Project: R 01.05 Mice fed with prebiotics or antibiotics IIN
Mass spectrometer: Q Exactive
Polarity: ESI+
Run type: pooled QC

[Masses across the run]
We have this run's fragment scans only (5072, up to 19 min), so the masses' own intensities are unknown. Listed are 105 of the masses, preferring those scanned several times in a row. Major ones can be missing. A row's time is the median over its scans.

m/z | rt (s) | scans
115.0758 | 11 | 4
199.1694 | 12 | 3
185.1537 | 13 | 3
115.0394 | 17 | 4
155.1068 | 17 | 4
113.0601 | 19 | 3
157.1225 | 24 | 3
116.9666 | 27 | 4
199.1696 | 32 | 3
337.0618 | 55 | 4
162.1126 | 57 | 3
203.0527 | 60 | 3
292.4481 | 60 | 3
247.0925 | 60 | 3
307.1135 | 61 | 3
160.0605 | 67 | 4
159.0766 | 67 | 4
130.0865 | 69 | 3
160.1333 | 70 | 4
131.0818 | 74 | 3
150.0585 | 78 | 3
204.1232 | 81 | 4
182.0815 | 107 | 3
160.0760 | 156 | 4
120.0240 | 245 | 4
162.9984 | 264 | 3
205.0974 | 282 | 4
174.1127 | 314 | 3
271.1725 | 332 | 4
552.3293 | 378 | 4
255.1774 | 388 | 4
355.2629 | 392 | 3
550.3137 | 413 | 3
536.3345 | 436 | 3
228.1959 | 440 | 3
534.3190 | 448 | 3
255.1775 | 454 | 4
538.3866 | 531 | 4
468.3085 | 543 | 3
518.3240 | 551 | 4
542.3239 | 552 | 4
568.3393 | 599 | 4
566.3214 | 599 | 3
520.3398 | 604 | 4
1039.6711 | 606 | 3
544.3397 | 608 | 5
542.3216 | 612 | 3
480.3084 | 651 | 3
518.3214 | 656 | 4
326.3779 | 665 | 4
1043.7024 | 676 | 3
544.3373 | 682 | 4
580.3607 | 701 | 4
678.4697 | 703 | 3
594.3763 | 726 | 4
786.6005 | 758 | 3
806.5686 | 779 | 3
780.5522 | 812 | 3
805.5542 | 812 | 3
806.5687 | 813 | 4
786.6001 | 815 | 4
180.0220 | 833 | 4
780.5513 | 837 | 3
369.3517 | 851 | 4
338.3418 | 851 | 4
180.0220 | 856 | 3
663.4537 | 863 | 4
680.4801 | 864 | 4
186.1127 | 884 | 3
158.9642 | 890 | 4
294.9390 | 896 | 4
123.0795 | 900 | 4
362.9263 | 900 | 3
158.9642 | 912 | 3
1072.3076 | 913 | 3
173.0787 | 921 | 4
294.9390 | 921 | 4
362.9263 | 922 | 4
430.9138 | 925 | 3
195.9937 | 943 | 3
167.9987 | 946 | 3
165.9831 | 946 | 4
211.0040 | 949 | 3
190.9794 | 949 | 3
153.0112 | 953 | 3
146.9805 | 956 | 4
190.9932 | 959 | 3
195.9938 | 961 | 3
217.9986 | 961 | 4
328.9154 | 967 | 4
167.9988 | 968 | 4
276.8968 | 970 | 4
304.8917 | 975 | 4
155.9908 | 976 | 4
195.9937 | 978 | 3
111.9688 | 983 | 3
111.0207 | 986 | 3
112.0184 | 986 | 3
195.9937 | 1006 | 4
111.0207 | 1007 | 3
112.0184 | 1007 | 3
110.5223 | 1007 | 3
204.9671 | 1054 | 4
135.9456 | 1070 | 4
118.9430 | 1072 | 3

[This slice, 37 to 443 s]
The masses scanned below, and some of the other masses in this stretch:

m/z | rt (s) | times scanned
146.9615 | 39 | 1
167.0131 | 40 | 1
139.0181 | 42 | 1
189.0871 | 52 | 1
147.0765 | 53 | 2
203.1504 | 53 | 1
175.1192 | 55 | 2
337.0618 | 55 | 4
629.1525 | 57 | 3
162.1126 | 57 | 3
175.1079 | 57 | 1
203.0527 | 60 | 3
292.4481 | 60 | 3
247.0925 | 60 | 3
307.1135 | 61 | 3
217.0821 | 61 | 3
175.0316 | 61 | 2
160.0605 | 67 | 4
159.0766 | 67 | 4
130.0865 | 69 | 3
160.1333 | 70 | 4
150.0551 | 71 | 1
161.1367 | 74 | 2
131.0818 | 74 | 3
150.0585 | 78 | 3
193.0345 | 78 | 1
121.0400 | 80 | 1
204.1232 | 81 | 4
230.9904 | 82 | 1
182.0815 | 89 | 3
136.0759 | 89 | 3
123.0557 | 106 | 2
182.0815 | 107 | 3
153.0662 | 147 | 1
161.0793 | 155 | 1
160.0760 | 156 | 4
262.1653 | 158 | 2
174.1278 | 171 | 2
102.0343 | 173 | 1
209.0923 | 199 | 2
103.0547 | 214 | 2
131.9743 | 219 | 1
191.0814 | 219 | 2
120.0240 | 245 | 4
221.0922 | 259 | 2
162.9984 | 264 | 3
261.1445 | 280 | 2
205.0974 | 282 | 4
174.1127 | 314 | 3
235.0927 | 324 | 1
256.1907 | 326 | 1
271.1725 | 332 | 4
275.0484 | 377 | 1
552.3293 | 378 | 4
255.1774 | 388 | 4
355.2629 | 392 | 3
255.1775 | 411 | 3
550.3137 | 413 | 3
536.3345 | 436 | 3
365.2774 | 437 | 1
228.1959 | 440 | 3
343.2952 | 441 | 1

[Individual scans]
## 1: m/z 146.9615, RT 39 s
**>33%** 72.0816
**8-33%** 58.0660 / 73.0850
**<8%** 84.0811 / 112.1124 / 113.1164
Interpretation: Not annotated.

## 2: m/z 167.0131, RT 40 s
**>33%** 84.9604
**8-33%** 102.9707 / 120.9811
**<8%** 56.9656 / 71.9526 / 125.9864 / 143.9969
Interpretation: Likely inorganic or metal-containing ion.

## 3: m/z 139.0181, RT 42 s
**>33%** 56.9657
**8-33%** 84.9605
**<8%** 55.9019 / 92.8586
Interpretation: Likely inorganic or metal-containing ion.

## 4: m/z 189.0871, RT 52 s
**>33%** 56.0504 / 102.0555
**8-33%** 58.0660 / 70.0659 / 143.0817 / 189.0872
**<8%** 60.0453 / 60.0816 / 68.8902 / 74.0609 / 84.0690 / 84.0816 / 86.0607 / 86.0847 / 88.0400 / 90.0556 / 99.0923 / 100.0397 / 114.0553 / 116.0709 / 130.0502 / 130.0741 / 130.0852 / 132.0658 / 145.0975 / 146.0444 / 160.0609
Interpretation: Ion C7H13N2O4+, likely [M+H]+ of C7H12N2O4; structure open. Likely class: Carboxylic acids and derivatives.
Peak formulas, by exact mass: 56.0504 = C3H6N+ | 58.0660 = C3H8N+ | 70.0659 = C4H8N+ | 74.0609 = C3H8NO+ | 102.0555 = C4H8NO2+ (C3H5NO2 lost) | 114.0553 = C5H8NO2+ (C2H5NO2 lost) | 132.0658 = C5H10NO3+ (C2H3NO lost) | 143.0817 = C6H11N2O2+ (CH2O2 lost) | 160.0609 = C6H10NO4+ (CH3N lost) | 189.0872 = precursor
Ranked candidates for C7H12N2O4 [M+H]+: 2-[3-(carboxymethyl)imidazolidin-1-yl]acetic acid, O=C(O)CN1CCN(CC(=O)O)C1 37% | other 63%

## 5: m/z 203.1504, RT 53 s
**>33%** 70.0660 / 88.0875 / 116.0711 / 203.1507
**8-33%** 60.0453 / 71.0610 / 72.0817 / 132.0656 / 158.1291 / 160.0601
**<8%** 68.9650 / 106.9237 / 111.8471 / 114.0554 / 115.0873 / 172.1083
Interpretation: [M+H]+ of C8H18N4O2; best candidate, uncertain: Symmetric dimethylarginine, CN=C(NC)NCCCC(N)C(=O)O. Likely class: Carboxylic acids and derivatives.
Peak formulas, by exact mass: 60.0453 = C2H6NO+ | 70.0660 = C4H8N+ | 71.0610 = C3H7N2+ | 72.0817 = C4H10N+ | 88.0875 = C3H10N3+ | 114.0554 = C5H8NO2+ (C3H11N3 lost) | 115.0873 = C5H11N2O+ (C3H8N2O lost) | 116.0711 = C5H10NO2+ (C3H9N3 lost) | 158.1291 = C7H16N3O+ (CH3NO lost) | 172.1083 = C7H14N3O2+ (CH5N lost) | 203.1507 = precursor
Ranked candidates for C8H18N4O2 [M+H]+: Symmetric dimethylarginine, CN=C(NC)NCCCC(N)C(=O)O 51% | N,N-dimethylarginine, [H]N=C(NCCCC(N)C(=O)O)N(C)C 12% | other 37%

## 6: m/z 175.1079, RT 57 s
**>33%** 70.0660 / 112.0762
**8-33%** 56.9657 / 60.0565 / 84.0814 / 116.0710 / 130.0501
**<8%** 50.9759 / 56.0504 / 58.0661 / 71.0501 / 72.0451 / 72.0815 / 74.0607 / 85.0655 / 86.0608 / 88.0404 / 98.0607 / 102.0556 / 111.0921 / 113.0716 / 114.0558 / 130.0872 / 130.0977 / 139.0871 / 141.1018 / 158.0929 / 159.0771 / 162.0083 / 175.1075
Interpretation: Ion C7H15N2O3+, likely [M+H]+ of C7H14N2O3; structure open. Likely class: Carboxylic acids and derivatives.
Peak formulas, by exact mass: 56.0504 = C3H6N+ | 70.0660 = C4H8N+ | 72.0815 = C4H10N+ | 84.0814 = C5H10N+ (C2H5NO3 lost) | 86.0608 = C4H8NO+ (C3H7NO2 lost) | 98.0607 = C5H8NO+ (C2H7NO2 lost) | 102.0556 = C4H8NO2+ (C3H7NO lost) | 112.0762 = C6H10NO+ (CH5NO2 lost) | 113.0716 = C5H9N2O+ (C2H6O2 lost) | 116.0710 = C5H10NO2+ (C2H5NO lost) | 130.0501 = C5H8NO3+ (C2H7N lost) | 159.0771 = C6H11N2O3+ (CH4 lost) | 175.1075 = precursor

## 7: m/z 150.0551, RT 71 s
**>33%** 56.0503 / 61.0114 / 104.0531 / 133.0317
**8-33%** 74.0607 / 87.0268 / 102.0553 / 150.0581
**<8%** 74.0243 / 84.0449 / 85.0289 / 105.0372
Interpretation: The ion is C8H8NO2+. This ion alone may not settle the call.

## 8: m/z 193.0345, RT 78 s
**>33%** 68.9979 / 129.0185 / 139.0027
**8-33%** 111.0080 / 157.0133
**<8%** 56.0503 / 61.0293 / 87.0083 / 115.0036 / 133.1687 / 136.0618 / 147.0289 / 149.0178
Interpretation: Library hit: Citric acid; C6H8O7; [M+H]+; O=C(O)CC(O)(CC(=O)O)C(=O)O. A positional isomer or stereoisomer could give the same spectrum. (Carboxylic acids and derivatives).
Peak formulas, by exact mass: 68.9979 = C3HO2+ | 87.0083 = C3H3O3+ | 111.0080 = C5H3O3+ | 115.0036 = C4H3O4+ (C2H6O3 lost) | 129.0185 = C5H5O4+ (CH2O2 + H2O lost) | 147.0289 = C5H7O5+ (CH2O2 lost) | 157.0133 = C6H5O5+ (2 H2O lost)

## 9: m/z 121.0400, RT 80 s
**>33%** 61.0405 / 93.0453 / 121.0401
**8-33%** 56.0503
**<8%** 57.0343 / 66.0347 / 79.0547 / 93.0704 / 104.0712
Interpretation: The ion is C6H5N2O+.

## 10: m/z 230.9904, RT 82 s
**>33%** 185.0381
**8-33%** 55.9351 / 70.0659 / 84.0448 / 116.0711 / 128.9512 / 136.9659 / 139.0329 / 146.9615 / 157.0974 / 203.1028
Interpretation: Appears at about the same time as scan 8, and the two masses fit one molecule, C6H8O7, as [M+H]+ there and [M+K]+ here. Going by this scan only: No annotation.

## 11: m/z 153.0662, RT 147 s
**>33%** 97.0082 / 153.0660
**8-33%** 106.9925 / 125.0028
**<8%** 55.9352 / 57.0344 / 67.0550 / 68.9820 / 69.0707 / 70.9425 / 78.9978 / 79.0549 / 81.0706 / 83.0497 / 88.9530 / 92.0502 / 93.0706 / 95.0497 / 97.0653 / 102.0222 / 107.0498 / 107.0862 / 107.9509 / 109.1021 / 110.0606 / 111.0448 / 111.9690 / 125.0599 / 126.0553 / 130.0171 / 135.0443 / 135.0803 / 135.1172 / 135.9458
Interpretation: The ion is C7H9N2O2+. A better scan would help confirm this.

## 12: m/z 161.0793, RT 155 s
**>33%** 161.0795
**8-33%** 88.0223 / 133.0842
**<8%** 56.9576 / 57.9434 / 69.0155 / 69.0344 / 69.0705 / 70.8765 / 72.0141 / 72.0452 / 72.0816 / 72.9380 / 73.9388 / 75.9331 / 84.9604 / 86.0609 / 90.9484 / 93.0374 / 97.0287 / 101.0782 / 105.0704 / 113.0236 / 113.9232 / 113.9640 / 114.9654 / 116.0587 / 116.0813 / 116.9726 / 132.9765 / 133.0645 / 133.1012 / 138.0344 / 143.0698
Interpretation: Tentative composition C10H10NO+. What was isolated is the M+1 isotope of that ion.

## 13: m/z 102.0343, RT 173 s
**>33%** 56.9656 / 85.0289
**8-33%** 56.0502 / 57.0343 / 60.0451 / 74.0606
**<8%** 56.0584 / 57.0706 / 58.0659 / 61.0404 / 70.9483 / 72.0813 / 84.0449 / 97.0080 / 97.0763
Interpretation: No annotation.

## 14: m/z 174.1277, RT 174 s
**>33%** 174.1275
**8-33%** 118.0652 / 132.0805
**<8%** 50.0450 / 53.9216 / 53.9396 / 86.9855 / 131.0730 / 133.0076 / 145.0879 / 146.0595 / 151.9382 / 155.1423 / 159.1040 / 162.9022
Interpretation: Likely 2,2,4-Trimethyl-1,2-dihydroquinoline, CC1=CC(C)(C)Nc2ccccc21 (C12H15N, [M+H]+). A better scan would help confirm this.
Peak formulas, by exact mass: 118.0652 = C8H8N+ (C4H8 lost) | 131.0730 = C9H9N+• | 132.0805 = C9H10N+ (C3H6 lost) | 159.1040 = C11H13N+• | 174.1275 = precursor
Ranked candidates for C12H15N [M+H]+: 2,2,4-Trimethyl-1,2-dihydroquinoline, CC1=CC(C)(C)Nc2ccccc21 82% | other 18%

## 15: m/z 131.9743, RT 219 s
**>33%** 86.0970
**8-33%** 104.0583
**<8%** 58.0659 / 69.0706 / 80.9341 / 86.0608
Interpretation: Not annotated.

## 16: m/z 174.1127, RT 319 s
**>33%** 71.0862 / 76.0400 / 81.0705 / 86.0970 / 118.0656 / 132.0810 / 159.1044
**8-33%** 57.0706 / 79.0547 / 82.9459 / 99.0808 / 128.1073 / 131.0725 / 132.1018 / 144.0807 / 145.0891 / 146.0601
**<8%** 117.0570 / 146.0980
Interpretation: Ion C8H16NO3+, likely [M+H]+ of C8H15NO3; structure open. Likely class: Carboxylic acids and derivatives.
Peak formulas, by exact mass: 57.0706 = C4H9+ | 71.0862 = C5H11+ | 76.0400 = C2H6NO2+ (C6H10O lost) | 79.0547 = C6H7+ | 81.0705 = C6H9+ (C2H7NO3 lost) | 86.0970 = C5H12N+ (C3H4O3 lost) | 99.0808 = C6H11O+ (C2H5NO2 lost) | 128.1073 = C7H14NO+ (CH2O2 lost) | 132.1018 = C6H14NO2+ (C2H2O lost)

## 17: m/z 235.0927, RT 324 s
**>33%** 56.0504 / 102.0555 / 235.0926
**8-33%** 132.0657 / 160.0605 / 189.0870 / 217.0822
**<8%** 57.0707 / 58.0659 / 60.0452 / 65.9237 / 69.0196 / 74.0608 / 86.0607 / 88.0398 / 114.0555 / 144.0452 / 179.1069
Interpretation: Likely Ethylenediaminetriacetic acid, O=C(O)CNCCN(CC(=O)O)CC(=O)O (C8H14N2O6, [M+H]+). Likely class: Carboxylic acids and derivatives.
Peak formulas, by exact mass: 56.0504 = C3H6N+ | 57.0707 = C4H9+ | 74.0608 = C3H8NO+ | 86.0607 = C4H8NO+ | 102.0555 = C4H8NO2+ (piece *CCNCC(=O)O) | 114.0555 = C5H8NO2+ | 132.0657 = C5H10NO3+ | 160.0605 = C6H10NO4+ (piece *CCN(CC(=O)O)CC(=O)O) | 189.0870 = C7H13N2O4+ (CH2O2 lost) | 217.0822 = C8H13N2O5+ (H2O lost) | 235.0926 = precursor
Ranked candidates for C8H14N2O6 [M+H]+: Ethylenediaminetriacetic acid, O=C(O)CNCCN(CC(=O)O)CC(=O)O 70% | other 30%

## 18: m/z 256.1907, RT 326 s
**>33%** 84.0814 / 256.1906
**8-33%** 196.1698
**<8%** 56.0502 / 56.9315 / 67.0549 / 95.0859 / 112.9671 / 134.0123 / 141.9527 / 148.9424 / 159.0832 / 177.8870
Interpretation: Ion C14H26NO3+, likely [M+H]+ of C14H25NO3; structure open.
Peak formulas, by exact mass: 56.0502 = C3H6N+ | 67.0549 = C5H7+ | 84.0814 = C5H10N+ | 95.0859 = C7H11+ | 196.1698 = C12H22NO+ (C2H4O2 lost) | 256.1906 = precursor
Ranked candidates for C14H25NO3 [M+H]+: 2-[1-(2-hydroxycycloheptyl)piperidin-2-yl]acetic acid, O=C(O)CC1CCCCN1C1CCCCCC1O 24% | other 76%

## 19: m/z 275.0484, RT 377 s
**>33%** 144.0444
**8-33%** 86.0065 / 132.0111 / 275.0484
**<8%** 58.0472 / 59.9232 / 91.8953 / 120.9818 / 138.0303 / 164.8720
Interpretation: Candidate ion formulas, none certain: C13H11N2O3S+, score 0.28.

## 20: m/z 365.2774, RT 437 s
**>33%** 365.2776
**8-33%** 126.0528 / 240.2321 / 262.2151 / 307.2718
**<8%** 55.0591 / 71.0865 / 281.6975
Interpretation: [M+Na]+ of C19H38N2O3: Lauramidopropyl betaine, CCCCCCCCCCCC(=O)NCCC[N+](C)(C)CC(=O)[O-], or an isomer much like it.

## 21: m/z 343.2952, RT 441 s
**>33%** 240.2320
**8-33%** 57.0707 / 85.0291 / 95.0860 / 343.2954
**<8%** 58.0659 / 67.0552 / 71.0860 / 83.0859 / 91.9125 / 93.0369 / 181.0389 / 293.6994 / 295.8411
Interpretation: Comes out with scan 20, and together they fit one molecule, C19H38N2O3, as [M+Na]+ there and [M+H]+ here. So this ion is probably C19H39N2O3+.

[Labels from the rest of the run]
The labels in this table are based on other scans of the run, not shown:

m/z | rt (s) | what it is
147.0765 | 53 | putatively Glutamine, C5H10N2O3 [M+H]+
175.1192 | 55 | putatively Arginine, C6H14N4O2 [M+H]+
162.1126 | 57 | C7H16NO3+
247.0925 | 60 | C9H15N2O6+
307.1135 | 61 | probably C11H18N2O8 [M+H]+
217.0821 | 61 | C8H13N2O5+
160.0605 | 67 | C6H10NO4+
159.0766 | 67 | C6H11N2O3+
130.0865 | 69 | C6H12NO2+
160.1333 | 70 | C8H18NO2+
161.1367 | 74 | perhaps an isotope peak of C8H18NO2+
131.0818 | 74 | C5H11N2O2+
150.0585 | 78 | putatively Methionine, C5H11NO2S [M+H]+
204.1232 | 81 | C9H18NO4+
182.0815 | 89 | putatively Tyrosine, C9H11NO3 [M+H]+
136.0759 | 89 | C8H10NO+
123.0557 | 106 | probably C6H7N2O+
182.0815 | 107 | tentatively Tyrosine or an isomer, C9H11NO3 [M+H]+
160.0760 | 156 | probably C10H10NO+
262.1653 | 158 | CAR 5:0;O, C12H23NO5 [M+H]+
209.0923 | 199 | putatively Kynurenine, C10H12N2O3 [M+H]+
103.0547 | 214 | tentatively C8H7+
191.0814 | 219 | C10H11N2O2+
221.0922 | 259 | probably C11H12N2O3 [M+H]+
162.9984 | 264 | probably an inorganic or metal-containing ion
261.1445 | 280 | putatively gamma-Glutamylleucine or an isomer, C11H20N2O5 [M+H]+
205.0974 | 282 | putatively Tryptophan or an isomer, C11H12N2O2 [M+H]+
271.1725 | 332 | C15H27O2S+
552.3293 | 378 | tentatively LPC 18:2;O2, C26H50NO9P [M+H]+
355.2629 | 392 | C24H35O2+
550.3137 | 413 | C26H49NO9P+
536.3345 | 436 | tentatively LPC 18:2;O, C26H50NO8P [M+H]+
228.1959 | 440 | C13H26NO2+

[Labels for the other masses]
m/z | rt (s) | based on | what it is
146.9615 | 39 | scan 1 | unassigned
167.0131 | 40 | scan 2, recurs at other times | probably an inorganic or metal-containing ion (perhaps background, or a peak's tail)
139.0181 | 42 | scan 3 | probably an inorganic or metal-containing ion
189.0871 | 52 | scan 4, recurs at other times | probably C7H12N2O4 [M+H]+ (perhaps background, or a peak's tail)
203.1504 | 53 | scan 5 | tentatively Symmetric dimethylarginine, C8H18N4O2 [M+H]+
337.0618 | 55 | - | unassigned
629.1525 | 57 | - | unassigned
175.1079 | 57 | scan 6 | probably C7H14N2O3 [M+H]+
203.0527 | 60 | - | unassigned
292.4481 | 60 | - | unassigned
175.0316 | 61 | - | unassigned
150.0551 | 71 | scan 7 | probably C8H8NO2+
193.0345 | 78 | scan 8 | putatively Citric acid, C6H8O7 [M+H]+
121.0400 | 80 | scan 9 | probably C6H5N2O+
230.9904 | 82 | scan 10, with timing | probably [M+K]+ of the molecule that gives 193.0345 (putatively Citric acid)
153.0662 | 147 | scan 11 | probably C7H9N2O2+
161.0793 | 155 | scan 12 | perhaps an isotope peak of C10H10NO+
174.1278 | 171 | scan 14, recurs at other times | likely 2,2,4-Trimethyl-1,2-dihydroquinoline, C12H15N [M+H]+, usually a lab contaminant (perhaps background, or a peak's tail)
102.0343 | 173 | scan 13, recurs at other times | unassigned (perhaps background, or a peak's tail)
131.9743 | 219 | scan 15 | unassigned
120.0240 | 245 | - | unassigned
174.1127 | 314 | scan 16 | probably C8H15NO3 [M+H]+
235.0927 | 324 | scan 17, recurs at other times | likely Ethylenediaminetriacetic acid, C8H14N2O6 [M+H]+ (perhaps background, or a peak's tail)
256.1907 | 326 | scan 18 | probably C14H25NO3 [M+H]+
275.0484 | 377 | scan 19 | unassigned
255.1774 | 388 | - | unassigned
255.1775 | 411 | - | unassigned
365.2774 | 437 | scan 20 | likely Lauramidopropyl betaine or an isomer, C19H38N2O3 [M+Na]+, usually a lab contaminant
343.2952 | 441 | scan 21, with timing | probably [M+H]+ of the molecule that gives 365.2774 (likely Lauramidopropyl betaine or an isomer), usually a lab contaminant

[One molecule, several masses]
- At 78 s, 2 masses probably come from one molecule, putatively Citric acid (C6H8O7): 193.0345 [M+H]+ and 230.9904 [M+K]+.
- At 437 s, 2 masses probably come from one molecule, likely Lauramidopropyl betaine or an isomer (C19H38N2O3), usually a lab contaminant: 365.2774 [M+Na]+ and 343.2952 [M+H]+.